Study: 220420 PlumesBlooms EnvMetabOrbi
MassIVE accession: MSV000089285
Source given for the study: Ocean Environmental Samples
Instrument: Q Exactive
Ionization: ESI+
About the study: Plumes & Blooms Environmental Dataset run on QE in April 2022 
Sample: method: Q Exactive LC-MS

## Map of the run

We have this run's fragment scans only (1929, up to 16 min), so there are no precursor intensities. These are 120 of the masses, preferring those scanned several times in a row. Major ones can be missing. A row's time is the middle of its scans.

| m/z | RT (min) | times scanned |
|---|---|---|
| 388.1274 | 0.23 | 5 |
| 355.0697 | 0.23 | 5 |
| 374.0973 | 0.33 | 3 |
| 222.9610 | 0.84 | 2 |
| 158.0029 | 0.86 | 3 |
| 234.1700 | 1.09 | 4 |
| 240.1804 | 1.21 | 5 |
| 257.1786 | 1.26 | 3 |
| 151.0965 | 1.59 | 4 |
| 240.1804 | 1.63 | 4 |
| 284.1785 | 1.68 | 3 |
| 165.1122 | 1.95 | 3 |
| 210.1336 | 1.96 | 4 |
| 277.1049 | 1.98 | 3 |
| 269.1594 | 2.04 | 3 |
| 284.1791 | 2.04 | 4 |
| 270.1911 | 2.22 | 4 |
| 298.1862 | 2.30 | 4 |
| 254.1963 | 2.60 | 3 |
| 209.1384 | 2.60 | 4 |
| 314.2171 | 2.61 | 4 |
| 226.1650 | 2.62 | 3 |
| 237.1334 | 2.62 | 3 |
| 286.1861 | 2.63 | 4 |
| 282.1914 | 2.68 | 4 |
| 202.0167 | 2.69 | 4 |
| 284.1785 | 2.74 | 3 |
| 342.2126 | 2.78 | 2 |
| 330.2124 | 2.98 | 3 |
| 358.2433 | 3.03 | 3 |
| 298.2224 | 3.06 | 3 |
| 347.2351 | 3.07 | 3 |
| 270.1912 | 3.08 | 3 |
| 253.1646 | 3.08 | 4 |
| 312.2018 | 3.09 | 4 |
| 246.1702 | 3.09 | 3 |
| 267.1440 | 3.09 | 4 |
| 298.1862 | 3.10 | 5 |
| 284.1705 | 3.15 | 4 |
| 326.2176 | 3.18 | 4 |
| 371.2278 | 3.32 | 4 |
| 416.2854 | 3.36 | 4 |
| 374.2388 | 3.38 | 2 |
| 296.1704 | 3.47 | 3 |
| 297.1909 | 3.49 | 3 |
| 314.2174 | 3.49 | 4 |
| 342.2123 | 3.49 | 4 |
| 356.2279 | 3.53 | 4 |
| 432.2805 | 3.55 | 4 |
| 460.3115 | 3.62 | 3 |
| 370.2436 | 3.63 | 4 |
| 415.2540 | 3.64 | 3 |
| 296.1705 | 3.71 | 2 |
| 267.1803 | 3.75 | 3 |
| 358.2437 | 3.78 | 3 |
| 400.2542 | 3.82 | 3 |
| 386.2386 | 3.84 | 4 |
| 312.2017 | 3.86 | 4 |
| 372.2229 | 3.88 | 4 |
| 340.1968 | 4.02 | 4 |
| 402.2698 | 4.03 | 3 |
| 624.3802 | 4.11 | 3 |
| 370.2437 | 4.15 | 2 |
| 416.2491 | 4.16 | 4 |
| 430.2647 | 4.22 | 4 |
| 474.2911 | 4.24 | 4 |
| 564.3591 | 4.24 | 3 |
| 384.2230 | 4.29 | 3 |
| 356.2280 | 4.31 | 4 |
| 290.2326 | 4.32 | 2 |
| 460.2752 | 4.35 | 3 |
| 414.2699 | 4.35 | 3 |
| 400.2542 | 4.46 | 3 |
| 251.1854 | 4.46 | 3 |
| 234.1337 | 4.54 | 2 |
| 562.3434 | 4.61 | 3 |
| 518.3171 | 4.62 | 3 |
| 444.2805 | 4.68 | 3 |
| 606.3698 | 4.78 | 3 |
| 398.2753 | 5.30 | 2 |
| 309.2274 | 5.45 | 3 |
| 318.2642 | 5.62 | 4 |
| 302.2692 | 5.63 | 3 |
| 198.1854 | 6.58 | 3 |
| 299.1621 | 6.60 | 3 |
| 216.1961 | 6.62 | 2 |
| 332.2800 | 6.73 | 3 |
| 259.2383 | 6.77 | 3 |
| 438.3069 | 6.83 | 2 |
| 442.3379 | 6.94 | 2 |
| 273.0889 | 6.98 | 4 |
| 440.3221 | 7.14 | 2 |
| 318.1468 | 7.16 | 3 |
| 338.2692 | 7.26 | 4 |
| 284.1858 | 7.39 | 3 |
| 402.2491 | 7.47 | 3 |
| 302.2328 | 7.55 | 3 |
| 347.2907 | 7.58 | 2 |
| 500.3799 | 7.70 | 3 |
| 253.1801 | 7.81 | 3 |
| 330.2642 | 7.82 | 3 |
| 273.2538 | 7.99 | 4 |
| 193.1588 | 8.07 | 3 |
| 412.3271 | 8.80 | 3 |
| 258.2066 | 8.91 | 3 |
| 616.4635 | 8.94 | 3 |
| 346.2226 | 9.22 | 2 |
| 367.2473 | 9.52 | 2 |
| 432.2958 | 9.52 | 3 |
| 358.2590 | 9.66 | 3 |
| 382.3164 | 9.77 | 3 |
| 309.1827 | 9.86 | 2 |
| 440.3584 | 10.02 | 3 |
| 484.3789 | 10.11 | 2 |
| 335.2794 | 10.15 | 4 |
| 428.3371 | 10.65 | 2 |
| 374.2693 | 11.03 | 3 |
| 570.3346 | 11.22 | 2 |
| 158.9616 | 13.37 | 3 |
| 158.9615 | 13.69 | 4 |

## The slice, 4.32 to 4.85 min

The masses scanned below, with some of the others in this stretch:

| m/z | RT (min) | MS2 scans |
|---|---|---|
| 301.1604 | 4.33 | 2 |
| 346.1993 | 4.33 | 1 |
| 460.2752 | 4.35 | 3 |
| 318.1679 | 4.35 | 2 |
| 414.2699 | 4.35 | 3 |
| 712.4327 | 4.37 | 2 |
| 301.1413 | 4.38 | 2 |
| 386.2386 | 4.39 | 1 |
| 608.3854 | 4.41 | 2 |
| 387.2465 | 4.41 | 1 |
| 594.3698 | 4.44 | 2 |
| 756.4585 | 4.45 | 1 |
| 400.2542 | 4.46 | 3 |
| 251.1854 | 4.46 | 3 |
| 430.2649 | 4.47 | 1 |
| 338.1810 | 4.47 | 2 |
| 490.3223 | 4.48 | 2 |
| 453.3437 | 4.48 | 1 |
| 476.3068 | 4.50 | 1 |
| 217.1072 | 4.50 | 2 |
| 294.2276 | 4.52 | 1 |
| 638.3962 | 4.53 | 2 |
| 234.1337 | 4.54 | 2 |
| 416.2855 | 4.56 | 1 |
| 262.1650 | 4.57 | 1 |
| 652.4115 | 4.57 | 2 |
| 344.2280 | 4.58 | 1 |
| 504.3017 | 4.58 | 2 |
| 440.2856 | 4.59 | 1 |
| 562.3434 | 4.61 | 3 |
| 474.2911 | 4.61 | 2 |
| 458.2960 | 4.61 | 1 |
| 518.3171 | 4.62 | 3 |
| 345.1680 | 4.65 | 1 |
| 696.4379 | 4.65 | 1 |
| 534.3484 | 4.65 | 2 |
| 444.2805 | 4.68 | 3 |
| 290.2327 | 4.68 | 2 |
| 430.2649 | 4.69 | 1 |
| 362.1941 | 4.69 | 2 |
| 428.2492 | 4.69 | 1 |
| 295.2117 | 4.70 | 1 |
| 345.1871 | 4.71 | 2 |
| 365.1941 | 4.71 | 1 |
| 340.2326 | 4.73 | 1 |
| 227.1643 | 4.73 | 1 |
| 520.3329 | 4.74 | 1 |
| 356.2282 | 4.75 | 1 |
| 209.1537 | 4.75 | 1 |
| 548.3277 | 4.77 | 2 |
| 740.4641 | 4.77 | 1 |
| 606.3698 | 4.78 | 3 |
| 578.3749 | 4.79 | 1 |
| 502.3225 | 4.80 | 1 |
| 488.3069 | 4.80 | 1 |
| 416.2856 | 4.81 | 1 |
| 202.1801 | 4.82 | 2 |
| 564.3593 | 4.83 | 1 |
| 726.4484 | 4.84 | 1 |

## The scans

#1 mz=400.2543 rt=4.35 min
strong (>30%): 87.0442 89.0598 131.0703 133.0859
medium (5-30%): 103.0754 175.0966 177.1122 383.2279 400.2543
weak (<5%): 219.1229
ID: C17H38NO9+; most likely C17H34O9 as [M+NH4]+. No structure assigned. Estimated probability 0.99.
Annotated peaks:
  400.2543 = C17H38NO9+ (precursor)
  383.2279 = C17H35O9+ loss of NH3
  219.1229 = C10H19O5+
  177.1122 = C8H17O4+
  175.0966 = C8H15O4+
  131.0703 = C6H11O3+
  103.0754 = C5H11O2+
  89.0598 = C4H9O2+
  87.0442 = C4H7O2+

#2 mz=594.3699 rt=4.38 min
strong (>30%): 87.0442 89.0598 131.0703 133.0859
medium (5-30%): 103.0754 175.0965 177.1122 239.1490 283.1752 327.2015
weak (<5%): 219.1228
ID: C25H56NO14+; most likely C25H52O14 as [M+NH4]+. No structure assigned. Estimated probability 0.80.
Annotated peaks:
  327.2015 = C14H31O8+
  283.1752 = C12H27O7+
  239.1490 = C10H23O6+
  219.1228 = C10H19O5+
  177.1122 = C8H17O4+
  175.0965 = C8H15O4+
  131.0703 = C6H11O3+
  103.0754 = C5H11O2+
  89.0598 = C4H9O2+
  87.0442 = C4H7O2+

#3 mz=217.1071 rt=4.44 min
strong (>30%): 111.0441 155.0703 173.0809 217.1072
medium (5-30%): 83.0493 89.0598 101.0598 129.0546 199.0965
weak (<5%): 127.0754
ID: The ion is C10H17O5+. Estimated probability 0.99.
Annotated peaks:
  217.1072 = C10H17O5+ (precursor)
  199.0965 = C10H15O4+ loss of H2O
  173.0809 = C8H13O4+ loss of C2H4O
  155.0703 = C8H11O3+ loss of C2H6O2
  129.0546 = C6H9O3+ loss of C4H8O2
  127.0754 = C7H11O2+ loss of C3H6O3
  111.0441 = C6H7O2+
  101.0598 = C5H9O2+
  89.0598 = C4H9O2+
  83.0493 = C5H7O+

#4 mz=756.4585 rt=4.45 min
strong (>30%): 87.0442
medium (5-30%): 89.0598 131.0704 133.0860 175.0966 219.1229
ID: Fragments with one fitting formula: 131.0704 C6H11O3+, 89.0598 C4H9O2+, 87.0442 C4H7O2+. Formula candidates: C45H62N3O7+, score 0.17. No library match.

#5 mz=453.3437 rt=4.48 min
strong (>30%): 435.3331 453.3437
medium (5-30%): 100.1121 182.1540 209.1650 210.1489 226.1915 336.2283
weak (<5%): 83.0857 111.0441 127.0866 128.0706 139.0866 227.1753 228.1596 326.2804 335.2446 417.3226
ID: The ion is C24H45N4O4+. Estimated probability 1.00. Class: Lactams.
Annotated peaks:
  453.3437 = C24H45N4O4+ (precursor)
  435.3331 = C24H43N4O3+ loss of H2O
  417.3226 = C24H41N4O2+ loss of 2 H2O
  336.2283 = C18H30N3O3+
  335.2446 = C18H31N4O2+
  326.2804 = C18H36N3O2+
  228.1596 = C12H22NO3+
  227.1753 = C12H23N2O2+
  226.1915 = C12H24N3O+
  210.1489 = C12H20NO2+
  209.1650 = C12H21N2O+
  182.1540 = C11H20NO+
  139.0866 = C7H11N2O+
  128.0706 = C6H10NO2+
  127.0866 = C6H11N2O+
  111.0441 = C6H7O2+
  100.1121 = C6H14N+
  83.0857 = C6H11+

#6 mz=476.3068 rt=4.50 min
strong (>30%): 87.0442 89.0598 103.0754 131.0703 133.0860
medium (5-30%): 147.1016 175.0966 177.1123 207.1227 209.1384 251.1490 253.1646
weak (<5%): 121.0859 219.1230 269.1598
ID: Tentatively decaethylene glycol, OCCOCCOCCOCCOCCOCCOCCOCCOCCOCCO (C20H42O11, [M+NH4]+). Estimated probability 0.68. Class: Organooxygen compounds.
Chance of each structure for C20H42O11 [M+NH4]+:
  decaethylene glycol, OCCOCCOCCOCCOCCOCCOCCOCCOCCOCCO, p=68%
  COC(COCCOCCOCCOCCOCCOCCOCCOCCO)OC, p=3%
  something else, p=29%
Annotated peaks:
  269.1598 = C11H25O7+
  253.1646 = C11H25O6+
  251.1490 = C11H23O6+
  219.1230 = C10H19O5+
  209.1384 = C9H21O5+
  207.1227 = C9H19O5+
  177.1123 = C8H17O4+
  175.0966 = C8H15O4+
  147.1016 = C7H15O3+
  131.0703 = C6H11O3+
  121.0859 = C5H13O3+
  103.0754 = C5H11O2+
  89.0598 = C4H9O2+
  87.0442 = C4H7O2+

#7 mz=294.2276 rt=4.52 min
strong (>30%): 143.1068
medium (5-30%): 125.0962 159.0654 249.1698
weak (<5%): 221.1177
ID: Formula candidates: C14H32NO5+, score 0.87. If C14H32NO5+: assigned product ions: 249.1698 C12H25O5+, 159.0654 C7H11O4+, 143.1068 C8H15O2+, 125.0962 C8H13O+. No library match.

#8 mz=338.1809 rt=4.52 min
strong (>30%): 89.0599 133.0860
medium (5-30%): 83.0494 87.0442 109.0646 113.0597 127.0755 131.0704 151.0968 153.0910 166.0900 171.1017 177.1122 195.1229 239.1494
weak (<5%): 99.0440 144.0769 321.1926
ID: Best ion formula, uncertain: C14H28NO8+. Estimated probability 0.65.
Annotated peaks:
  239.1494 = C10H23O6+ loss of C4H5NO2
  195.1229 = C8H19O5+
  177.1122 = C8H17O4+
  171.1017 = C9H15O3+
  153.0910 = C9H13O2+
  151.0968 = C6H15O4+
  131.0704 = C6H11O3+
  127.0755 = C7H11O2+
  113.0597 = C6H9O2+
  109.0646 = C7H9O+
  99.0440 = C5H7O2+
  89.0599 = C4H9O2+
  87.0442 = C4H7O2+
  83.0494 = C5H7O+

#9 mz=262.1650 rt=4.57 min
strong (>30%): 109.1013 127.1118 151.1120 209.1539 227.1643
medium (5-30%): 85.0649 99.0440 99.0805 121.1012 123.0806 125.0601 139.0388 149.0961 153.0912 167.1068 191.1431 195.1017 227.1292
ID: Best ion formula, uncertain: C12H24NO5+. This ion alone may not settle the call. Estimated probability 0.82.
Annotated peaks:
  195.1017 = C11H15O3+
  167.1068 = C10H15O2+
  153.0912 = C9H13O2+
  151.1120 = C10H15O+
  149.0961 = C10H13O+
  139.0388 = C7H7O3+
  127.1118 = C8H15O+
  125.0601 = C7H9O2+
  123.0806 = C8H11O+
  121.1012 = C9H13+
  109.1013 = C8H13+
  99.0805 = C6H11O+
  99.0440 = C5H7O2+
  85.0649 = C5H9O+

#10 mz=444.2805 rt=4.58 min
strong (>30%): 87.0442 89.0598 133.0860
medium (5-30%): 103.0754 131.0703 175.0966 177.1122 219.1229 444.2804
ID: C19H42NO10+; most likely C19H38O10 as [M+NH4]+. No structure assigned. Estimated probability 0.92.
Chance of each structure for C19H38O10 [M+NH4]+:
  COCCOCCOCCOCCOCCOCCOCCOCCC(=O)OC, p=14%
  OCCOCCOCCOCCOCCOCCOCCOCCOCC1CO1, p=5%
  something else, p=81%
Annotated peaks:
  444.2804 = C19H42NO10+ (precursor)
  219.1229 = C10H19O5+
  177.1122 = C8H17O4+
  175.0966 = C8H15O4+
  131.0703 = C6H11O3+
  103.0754 = C5H11O2+
  89.0598 = C4H9O2+
  87.0442 = C4H7O2+

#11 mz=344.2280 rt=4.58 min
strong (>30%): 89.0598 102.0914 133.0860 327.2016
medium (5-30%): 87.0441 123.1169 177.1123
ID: The ion is C14H34NO8+. Estimated probability 1.00. Class: Organooxygen compounds.
Annotated peaks:
  327.2016 = C14H31O8+ loss of NH3
  177.1123 = C8H17O4+
  123.1169 = C9H15+
  89.0598 = C4H9O2+
  87.0441 = C4H7O2+

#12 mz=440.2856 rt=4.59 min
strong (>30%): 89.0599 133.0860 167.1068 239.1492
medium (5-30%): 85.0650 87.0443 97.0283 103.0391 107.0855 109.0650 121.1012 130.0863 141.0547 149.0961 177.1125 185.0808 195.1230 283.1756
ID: Best ion formula, uncertain: C20H42NO9+. Estimated probability 0.78.
Annotated peaks:
  283.1756 = C12H27O7+
  239.1492 = C10H23O6+
  195.1230 = C8H19O5+
  185.0808 = C9H13O4+
  177.1125 = C8H17O4+
  167.1068 = C10H15O2+
  149.0961 = C10H13O+
  141.0547 = C7H9O3+
  130.0863 = C6H12NO2+
  121.1012 = C9H13+
  109.0650 = C7H9O+
  107.0855 = C8H11+
  103.0391 = C4H7O3+
  97.0283 = C5H5O2+
  89.0599 = C4H9O2+
  87.0443 = C4H7O2+
  85.0650 = C5H9O+

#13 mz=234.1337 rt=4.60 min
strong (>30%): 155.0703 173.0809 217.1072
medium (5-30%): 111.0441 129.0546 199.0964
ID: The ion is C10H20NO5+. Estimated probability 1.00.
Annotated peaks:
  217.1072 = C10H17O5+ loss of NH3
  199.0964 = C10H15O4+ loss of H2O + NH3
  173.0809 = C8H13O4+ loss of C2H7NO
  155.0703 = C8H11O3+
  129.0546 = C6H9O3+
  111.0441 = C6H7O2+

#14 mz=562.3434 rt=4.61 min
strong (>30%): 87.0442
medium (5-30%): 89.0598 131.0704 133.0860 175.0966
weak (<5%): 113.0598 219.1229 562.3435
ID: C24H52NO13+; most likely C24H48O13 as [M+NH4]+. No structure assigned. Estimated probability 0.97. Class: Organooxygen compounds.
Chance of each structure for C24H48O13 [M+NH4]+:
  CC(=O)OCCOCCOCCOCCOCCOCCOCCOCCOCCOCCOCCO (in silico), p=22%
  something else, p=78%
Annotated peaks:
  562.3435 = C24H52NO13+ (precursor)
  219.1229 = C10H19O5+
  175.0966 = C8H15O4+
  131.0704 = C6H11O3+
  113.0598 = C6H9O2+
  89.0598 = C4H9O2+
  87.0442 = C4H7O2+

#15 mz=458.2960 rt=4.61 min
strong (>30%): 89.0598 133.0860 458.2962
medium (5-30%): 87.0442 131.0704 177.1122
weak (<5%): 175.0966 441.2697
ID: C20H44NO10+; most likely C20H40O10 as [M+NH4]+. No structure assigned. Estimated probability 0.92. Class: Organooxygen compounds.
Chance of each structure:
  1,4,7,10,13,16,19,22,25,28-decaoxacyclotriacontane, C1COCCOCCOCCOCCOCCOCCOCCOCCOCCO1 as [M+NH4]+, p=15%
  NCCOCCOCCOCCOCCOCCOCCOCCOCCOCCO as [M+H]+, p=11%
  C=COCCOCCOCCOCCOCCOCCOCCOCCOCCO as [M+NH4]+ (in silico), p=8%
  something else, p=66%
Annotated peaks:
  458.2962 = C20H44NO10+ (precursor)
  441.2697 = C20H41O10+ loss of NH3
  177.1122 = C8H17O4+
  175.0966 = C8H15O4+
  131.0704 = C6H11O3+
  89.0598 = C4H9O2+
  87.0442 = C4H7O2+

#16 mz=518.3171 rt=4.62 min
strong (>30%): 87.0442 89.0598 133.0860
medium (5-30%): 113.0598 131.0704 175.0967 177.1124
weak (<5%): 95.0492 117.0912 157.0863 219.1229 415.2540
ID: C22H48NO12+; most likely C22H44O12 as [M+NH4]+. No structure assigned. Estimated probability 0.96. Class: Carboxylic acids and derivatives.
Chance of each structure for C22H44O12 [M+NH4]+:
  CC(=O)OCCOCCOCCOCCOCCOCCOCCOCCOCCOCCO (in silico), p=21%
  COC(=O)CCOCCOCCOCCOCCOCCOCCOCCOCCOCCO, p=3%
  something else, p=76%
Annotated peaks:
  415.2540 = C18H39O10+
  219.1229 = C10H19O5+
  177.1124 = C8H17O4+
  175.0967 = C8H15O4+
  157.0863 = C8H13O3+
  131.0704 = C6H11O3+
  117.0912 = C6H13O2+
  113.0598 = C6H9O2+
  95.0492 = C6H7O+
  89.0598 = C4H9O2+
  87.0442 = C4H7O2+

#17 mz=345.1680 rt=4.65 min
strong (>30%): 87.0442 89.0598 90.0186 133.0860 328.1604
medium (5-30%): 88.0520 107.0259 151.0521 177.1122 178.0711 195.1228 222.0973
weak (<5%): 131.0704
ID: Tentatively OCCOCCOCCOCCOCCOCCOCCCl (C14H29ClO7, [M+H]+). Estimated probability 0.57. Class: Organooxygen compounds.
Chance of each structure for C14H29ClO7 [M+H]+:
  OCCOCCOCCOCCOCCOCCOCCCl, p=57%
  something else, p=43%
Annotated peaks:
  195.1228 = C8H19O5+
  177.1122 = C8H17O4+
  151.0521 = C6H12ClO2+
  131.0704 = C6H11O3+
  107.0259 = C4H8ClO+
  89.0598 = C4H9O2+
  87.0442 = C4H7O2+

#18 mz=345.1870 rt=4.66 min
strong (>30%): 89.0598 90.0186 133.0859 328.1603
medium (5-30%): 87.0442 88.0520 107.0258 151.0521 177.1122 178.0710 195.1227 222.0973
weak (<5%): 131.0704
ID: C12H29N2O9+; most likely C12H25NO9 as [M+NH4]+. No structure assigned. Estimated probability 0.96.
Chance of each structure for C12H25NO9 [M+NH4]+:
  O=[N+]([O-])OCCOCCOCCOCCOCCOCCO (in silico), p=12%
  something else, p=88%
Annotated peaks:
  328.1603 = C12H26NO9+ loss of NH3
  195.1227 = C8H19O5+
  178.0710 = C6H12NO5+
  177.1122 = C8H17O4+
  131.0704 = C6H11O3+
  90.0186 = C2H4NO3+
  89.0598 = C4H9O2+
  87.0442 = C4H7O2+

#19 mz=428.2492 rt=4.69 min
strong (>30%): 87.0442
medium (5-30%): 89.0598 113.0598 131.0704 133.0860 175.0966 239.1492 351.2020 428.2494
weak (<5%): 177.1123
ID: Best ion formula, uncertain: C18H38NO10+. Estimated probability 0.68.
Annotated peaks:
  428.2494 = C18H38NO10+ (precursor)
  351.2020 = C16H31O8+ loss of C2H7NO2
  239.1492 = C10H23O6+
  177.1123 = C8H17O4+
  175.0966 = C8H15O4+
  131.0704 = C6H11O3+
  113.0598 = C6H9O2+
  89.0598 = C4H9O2+
  87.0442 = C4H7O2+

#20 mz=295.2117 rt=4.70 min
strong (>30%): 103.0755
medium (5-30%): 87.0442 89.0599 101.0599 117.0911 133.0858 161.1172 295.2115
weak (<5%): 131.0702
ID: C14H31O6+; most likely C14H30O6 as [M+H]+. No structure assigned. Estimated probability 0.96. Class: Organooxygen compounds.
Chance of each structure for C14H30O6 [M+H]+:
  CC(O)COC(C)COC(C)COC(C)COCCO (in silico), p=14%
  CC(O)COCC(C)OCCOC(C)COCC(C)O, p=3%
  something else, p=83%
Annotated peaks:
  295.2115 = C14H31O6+ (precursor)
  161.1172 = C8H17O3+
  131.0702 = C6H11O3+
  117.0911 = C6H13O2+
  103.0755 = C5H11O2+
  101.0599 = C5H9O2+
  89.0599 = C4H9O2+
  87.0442 = C4H7O2+

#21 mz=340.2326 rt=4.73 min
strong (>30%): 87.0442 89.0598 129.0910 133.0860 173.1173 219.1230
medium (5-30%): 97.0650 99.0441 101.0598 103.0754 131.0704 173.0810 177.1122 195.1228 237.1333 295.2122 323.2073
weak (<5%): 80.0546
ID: Formula candidates: C15H34NO7+, score 0.50. The first would be C15H30O7 as [M+NH4]+. If C15H34NO7+: fragment formulas: 323.2073 C15H31O7+, 295.2122 C14H31O6+, 237.1333 C10H21O6+, 195.1228 C8H19O5+, 177.1122 C8H17O4+, 173.1173 C9H17O3+, 173.0810 C8H13O4+, 131.0704 C6H11O3+, 129.0910 C7H13O2+, 103.0754 C5H11O2+, 101.0598 C5H9O2+, 99.0441 C5H7O2+, 97.0650 C6H9O+, 89.0598 C4H9O2+, 87.0442 C4H7O2+. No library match.

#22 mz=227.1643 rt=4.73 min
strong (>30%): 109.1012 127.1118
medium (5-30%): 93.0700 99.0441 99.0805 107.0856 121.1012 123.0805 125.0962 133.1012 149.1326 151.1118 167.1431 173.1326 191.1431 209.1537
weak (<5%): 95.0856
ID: The ion is C13H23O3+. Estimated probability 1.00.
Annotated peaks:
  209.1537 = C13H21O2+ loss of H2O
  191.1431 = C13H19O+ loss of 2 H2O
  173.1326 = C13H17+ loss of 3 H2O
  167.1431 = C11H19O+ loss of C2H4O2
  151.1118 = C10H15O+ loss of C3H8O2
  149.1326 = C11H17+ loss of C2H6O3
  127.1118 = C8H15O+
  125.0962 = C8H13O+
  123.0805 = C8H11O+
  121.1012 = C9H13+
  109.1012 = C8H13+
  107.0856 = C8H11+
  99.0805 = C6H11O+
  99.0441 = C5H7O2+
  95.0856 = C7H11+
  93.0700 = C7H9+

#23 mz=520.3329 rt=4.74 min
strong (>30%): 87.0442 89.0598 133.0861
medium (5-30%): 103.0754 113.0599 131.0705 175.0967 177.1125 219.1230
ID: Likely undecaethylene glycol, OCCOCCOCCOCCOCCOCCOCCOCCOCCOCCOCCO (C22H46O12, [M+NH4]+). Estimated probability 0.70. Class: Organooxygen compounds.
Chance of each structure for C22H46O12 [M+NH4]+:
  undecaethylene glycol, OCCOCCOCCOCCOCCOCCOCCOCCOCCOCCOCCO, p=70%
  something else, p=30%
Annotated peaks:
  219.1230 = C10H19O5+
  177.1125 = C8H17O4+
  175.0967 = C8H15O4+
  131.0705 = C6H11O3+
  113.0599 = C6H9O2+
  103.0754 = C5H11O2+
  89.0598 = C4H9O2+
  87.0442 = C4H7O2+

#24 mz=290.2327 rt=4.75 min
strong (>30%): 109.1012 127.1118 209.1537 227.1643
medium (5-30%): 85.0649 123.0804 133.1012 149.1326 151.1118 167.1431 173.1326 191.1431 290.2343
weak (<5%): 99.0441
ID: Best ion formula, uncertain: C15H32NO4+. Estimated probability 0.85.
Annotated peaks:
  290.2343 = C15H32NO4+ (precursor)
  227.1643 = C13H23O3+
  209.1537 = C13H21O2+
  191.1431 = C13H19O+
  173.1326 = C13H17+
  151.1118 = C10H15O+
  149.1326 = C11H17+
  127.1118 = C8H15O+
  123.0804 = C8H11O+
  109.1012 = C8H13+
  99.0441 = C5H7O2+
  85.0649 = C5H9O+

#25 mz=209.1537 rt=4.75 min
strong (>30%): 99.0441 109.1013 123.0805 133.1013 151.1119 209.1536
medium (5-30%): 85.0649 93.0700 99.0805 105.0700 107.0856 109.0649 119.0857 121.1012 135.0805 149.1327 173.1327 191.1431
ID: The ion is C13H21O2+. Estimated probability 1.00.
Annotated peaks:
  209.1536 = C13H21O2+ (precursor)
  191.1431 = C13H19O+ loss of H2O
  173.1327 = C13H17+ loss of 2 H2O
  151.1119 = C10H15O+ loss of C3H6O
  149.1327 = C11H17+ loss of C2H4O2
  135.0805 = C9H11O+ loss of C4H10O
  123.0805 = C8H11O+ loss of C5H10O
  121.1012 = C9H13+ loss of C4H8O2
  119.0857 = C9H11+ loss of C4H10O2
  109.1013 = C8H13+
  109.0649 = C7H9O+
  107.0856 = C8H11+
  105.0700 = C8H9+
  99.0805 = C6H11O+
  99.0441 = C5H7O2+
  93.0700 = C7H9+
  85.0649 = C5H9O+

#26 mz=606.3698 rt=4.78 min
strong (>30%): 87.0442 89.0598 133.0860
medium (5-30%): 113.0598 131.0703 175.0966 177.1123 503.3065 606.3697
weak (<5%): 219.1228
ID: C26H56NO14+; most likely C26H52O14 as [M+NH4]+. No structure assigned. Estimated probability 0.96. Class: Carboxylic acids and derivatives.
Chance of each structure for C26H52O14 [M+NH4]+:
  CC(=O)OCCOCCOCCOCCOCCOCCOCCOCCOCCOCCOCCOCCO (in silico), p=23%
  something else, p=77%
Annotated peaks:
  606.3697 = C26H56NO14+ (precursor)
  503.3065 = C22H47O12+
  219.1228 = C10H19O5+
  177.1123 = C8H17O4+
  175.0966 = C8H15O4+
  131.0703 = C6H11O3+
  113.0598 = C6H9O2+
  89.0598 = C4H9O2+
  87.0442 = C4H7O2+

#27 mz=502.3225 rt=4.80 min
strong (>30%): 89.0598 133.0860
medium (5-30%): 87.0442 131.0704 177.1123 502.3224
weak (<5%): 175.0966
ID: The ion is C22H48NO11+. Estimated probability 1.00.
Chance of each structure:
  NCCOCCOCCOCCOCCOCCOCCOCCOCCOCCOCCO as [M+H]+, p=14%
  C=COCCOCCOCCOCCOCCOCCOCCOCCOCCOCCO as [M+NH4]+, p=14%
  1,4,7,10,13,16,19,22,25,28,31-undecaoxacyclotritriacontane, C1COCCOCCOCCOCCOCCOCCOCCOCCOCCOCCO1 as [M+NH4]+, p=6%
  CC(C)(C)OC(=O)COCCOCCOCCOCCOCCOCCOCCOCCO as [M+NH4]+, p=3%
  something else, p=63%
Annotated peaks:
  502.3224 = C22H48NO11+ (precursor)
  177.1123 = C8H17O4+
  175.0966 = C8H15O4+
  131.0704 = C6H11O3+
  89.0598 = C4H9O2+
  87.0442 = C4H7O2+

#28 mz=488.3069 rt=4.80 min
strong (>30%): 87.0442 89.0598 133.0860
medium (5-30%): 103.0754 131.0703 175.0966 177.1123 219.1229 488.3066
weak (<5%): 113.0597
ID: C21H46NO11+; most likely C21H42O11 as [M+NH4]+. No structure assigned. Estimated probability 0.97.
Chance of each structure:
  OCCOCCOCCOCCOCCOCCOCCOCCOCCOCC1CO1 as [M+NH4]+, p=6%
  COCCOCCOCCOCCOCCOCCOCCOCCOCCC(=O)OC as [M+NH4]+, p=6%
  NCOCCOCCOCCOCCOCCOCCOCCOCCOCCOCCO as [M+H]+, p=5%
  something else, p=83%
Annotated peaks:
  488.3066 = C21H46NO11+ (precursor)
  219.1229 = C10H19O5+
  177.1123 = C8H17O4+
  175.0966 = C8H15O4+
  131.0703 = C6H11O3+
  113.0597 = C6H9O2+
  103.0754 = C5H11O2+
  89.0598 = C4H9O2+
  87.0442 = C4H7O2+

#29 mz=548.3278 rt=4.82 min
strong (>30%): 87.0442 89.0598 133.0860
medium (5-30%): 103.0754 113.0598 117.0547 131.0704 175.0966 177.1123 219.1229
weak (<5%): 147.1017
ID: C23H50NO13+; most likely C23H46O13 as [M+NH4]+. No structure assigned. Estimated probability 0.99.
Chance of each structure for C23H46O13 [M+NH4]+:
  COC(=O)COCCOCCOCCOCCOCCOCCOCCOCCOCCOCCO, p=27%
  O=C(O)CCOCCOCCOCCOCCOCCOCCOCCOCCOCCOCCO, p=20%
  something else, p=53%
Annotated peaks:
  219.1229 = C10H19O5+
  177.1123 = C8H17O4+
  175.0966 = C8H15O4+
  147.1017 = C7H15O3+
  131.0704 = C6H11O3+
  117.0547 = C5H9O3+
  113.0598 = C6H9O2+
  103.0754 = C5H11O2+
  89.0598 = C4H9O2+
  87.0442 = C4H7O2+

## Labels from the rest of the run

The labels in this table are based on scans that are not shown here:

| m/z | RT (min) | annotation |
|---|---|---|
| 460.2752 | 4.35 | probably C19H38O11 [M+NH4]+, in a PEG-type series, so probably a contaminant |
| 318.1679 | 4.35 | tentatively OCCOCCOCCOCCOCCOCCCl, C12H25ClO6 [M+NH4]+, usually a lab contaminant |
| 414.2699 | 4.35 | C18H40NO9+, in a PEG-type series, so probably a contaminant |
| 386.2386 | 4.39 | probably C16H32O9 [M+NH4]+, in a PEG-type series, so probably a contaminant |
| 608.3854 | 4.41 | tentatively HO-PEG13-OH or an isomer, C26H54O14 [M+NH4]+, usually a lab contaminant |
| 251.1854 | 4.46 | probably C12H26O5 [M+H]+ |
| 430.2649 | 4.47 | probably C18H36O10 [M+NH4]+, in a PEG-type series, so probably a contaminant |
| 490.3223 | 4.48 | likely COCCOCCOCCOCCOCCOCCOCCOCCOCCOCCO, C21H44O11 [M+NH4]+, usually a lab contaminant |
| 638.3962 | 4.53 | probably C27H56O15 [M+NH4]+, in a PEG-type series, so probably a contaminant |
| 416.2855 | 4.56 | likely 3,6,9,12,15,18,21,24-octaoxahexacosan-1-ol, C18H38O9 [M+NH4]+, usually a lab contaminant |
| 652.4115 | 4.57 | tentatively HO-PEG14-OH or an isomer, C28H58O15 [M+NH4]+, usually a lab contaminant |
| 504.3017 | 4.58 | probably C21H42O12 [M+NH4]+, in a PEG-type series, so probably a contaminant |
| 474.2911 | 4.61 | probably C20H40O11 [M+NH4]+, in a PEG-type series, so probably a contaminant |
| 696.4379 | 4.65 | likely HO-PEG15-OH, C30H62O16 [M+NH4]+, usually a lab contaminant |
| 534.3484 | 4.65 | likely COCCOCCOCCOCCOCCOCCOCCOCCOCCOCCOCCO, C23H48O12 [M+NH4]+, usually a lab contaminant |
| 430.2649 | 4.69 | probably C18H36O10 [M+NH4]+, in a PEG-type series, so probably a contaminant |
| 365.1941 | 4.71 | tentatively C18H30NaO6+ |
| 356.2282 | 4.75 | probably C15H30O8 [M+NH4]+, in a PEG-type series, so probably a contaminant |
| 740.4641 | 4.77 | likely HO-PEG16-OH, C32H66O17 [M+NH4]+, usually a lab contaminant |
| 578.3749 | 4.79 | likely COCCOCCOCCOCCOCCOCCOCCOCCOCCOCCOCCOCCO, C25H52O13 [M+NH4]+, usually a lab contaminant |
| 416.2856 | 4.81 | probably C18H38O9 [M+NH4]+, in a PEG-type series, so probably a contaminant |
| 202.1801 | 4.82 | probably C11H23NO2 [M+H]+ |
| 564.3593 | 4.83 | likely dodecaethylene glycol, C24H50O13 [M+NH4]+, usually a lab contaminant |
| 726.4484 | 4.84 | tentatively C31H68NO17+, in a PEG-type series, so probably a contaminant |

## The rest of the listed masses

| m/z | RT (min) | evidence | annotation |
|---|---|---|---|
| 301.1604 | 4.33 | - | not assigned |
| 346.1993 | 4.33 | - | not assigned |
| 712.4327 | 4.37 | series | probably an ethoxylated polymer, one of a series 44.026 Da apart in neutral mass |
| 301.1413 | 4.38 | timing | probably [M+H]+ of the molecule that gives 318.1679 (tentatively OCCOCCOCCOCCOCCOCCCl), usually a lab contaminant |
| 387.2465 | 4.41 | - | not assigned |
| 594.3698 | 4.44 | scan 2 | probably C25H52O14 [M+NH4]+, in a PEG-type series, so probably a contaminant |
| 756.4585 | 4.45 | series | probably an ethoxylated polymer, one of a series 44.026 Da apart in neutral mass |
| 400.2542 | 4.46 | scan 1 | probably C17H34O9 [M+NH4]+, in a PEG-type series, so probably a contaminant |
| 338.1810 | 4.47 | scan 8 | tentatively C14H28NO8+ |
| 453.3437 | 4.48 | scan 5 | C24H45N4O4+ |
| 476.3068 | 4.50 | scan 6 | tentatively decaethylene glycol, C20H42O11 [M+NH4]+, usually a lab contaminant |
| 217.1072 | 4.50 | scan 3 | C10H17O5+ |
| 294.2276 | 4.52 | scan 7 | not assigned |
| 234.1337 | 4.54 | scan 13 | C10H20NO5+ |
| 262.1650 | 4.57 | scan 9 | tentatively C12H24NO5+ |
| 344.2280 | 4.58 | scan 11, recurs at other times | C14H34NO8+ (perhaps background, or a peak's tail) |
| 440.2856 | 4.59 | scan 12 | tentatively C20H42NO9+ |
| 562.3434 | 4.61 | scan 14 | probably C24H48O13 [M+NH4]+, in a PEG-type series, so probably a contaminant |
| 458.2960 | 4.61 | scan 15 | probably C20H40O10 [M+NH4]+, in a PEG-type series, so probably a contaminant |
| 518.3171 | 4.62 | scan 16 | probably C22H44O12 [M+NH4]+, in a PEG-type series, so probably a contaminant |
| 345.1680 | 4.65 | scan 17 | tentatively OCCOCCOCCOCCOCCOCCOCCCl, C14H29ClO7 [M+H]+, usually a lab contaminant |
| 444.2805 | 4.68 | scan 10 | probably C19H38O10 [M+NH4]+, in a PEG-type series, so probably a contaminant |
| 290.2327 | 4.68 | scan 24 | tentatively C15H32NO4+ |
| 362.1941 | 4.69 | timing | probably [M+NH4]+ of the molecule that gives 345.1680 (tentatively OCCOCCOCCOCCOCCOCCOCCCl), usually a lab contaminant |
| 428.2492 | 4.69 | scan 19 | tentatively C18H38NO10+ |
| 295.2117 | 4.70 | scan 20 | probably C14H30O6 [M+H]+ |
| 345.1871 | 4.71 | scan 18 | probably C12H25NO9 [M+NH4]+ |
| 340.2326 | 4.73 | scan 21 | not assigned |
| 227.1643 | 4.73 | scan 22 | C13H23O3+ |
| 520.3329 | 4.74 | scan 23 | likely undecaethylene glycol, C22H46O12 [M+NH4]+, usually a lab contaminant |
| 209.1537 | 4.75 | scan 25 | C13H21O2+ |
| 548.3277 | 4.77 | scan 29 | probably C23H46O13 [M+NH4]+, in a PEG-type series, so probably a contaminant |
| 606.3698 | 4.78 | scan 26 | probably C26H52O14 [M+NH4]+, in a PEG-type series, so probably a contaminant |
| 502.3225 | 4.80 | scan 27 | C22H48NO11+, in a PEG-type series, so probably a contaminant |
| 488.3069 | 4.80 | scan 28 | probably C21H42O11 [M+NH4]+, in a PEG-type series, so probably a contaminant |

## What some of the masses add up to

- At 4.35 min, 2 masses probably come from one molecule, tentatively OCCOCCOCCOCCOCCOCCCl (C12H25ClO6), usually a lab contaminant: 318.1679 [M+NH4]+ and 301.1413 [M+H]+.
- At 4.65 min, 2 masses probably come from one molecule, tentatively OCCOCCOCCOCCOCCOCCOCCCl (C14H29ClO7), usually a lab contaminant: 345.1680 [M+H]+ and 362.1941 [M+NH4]+.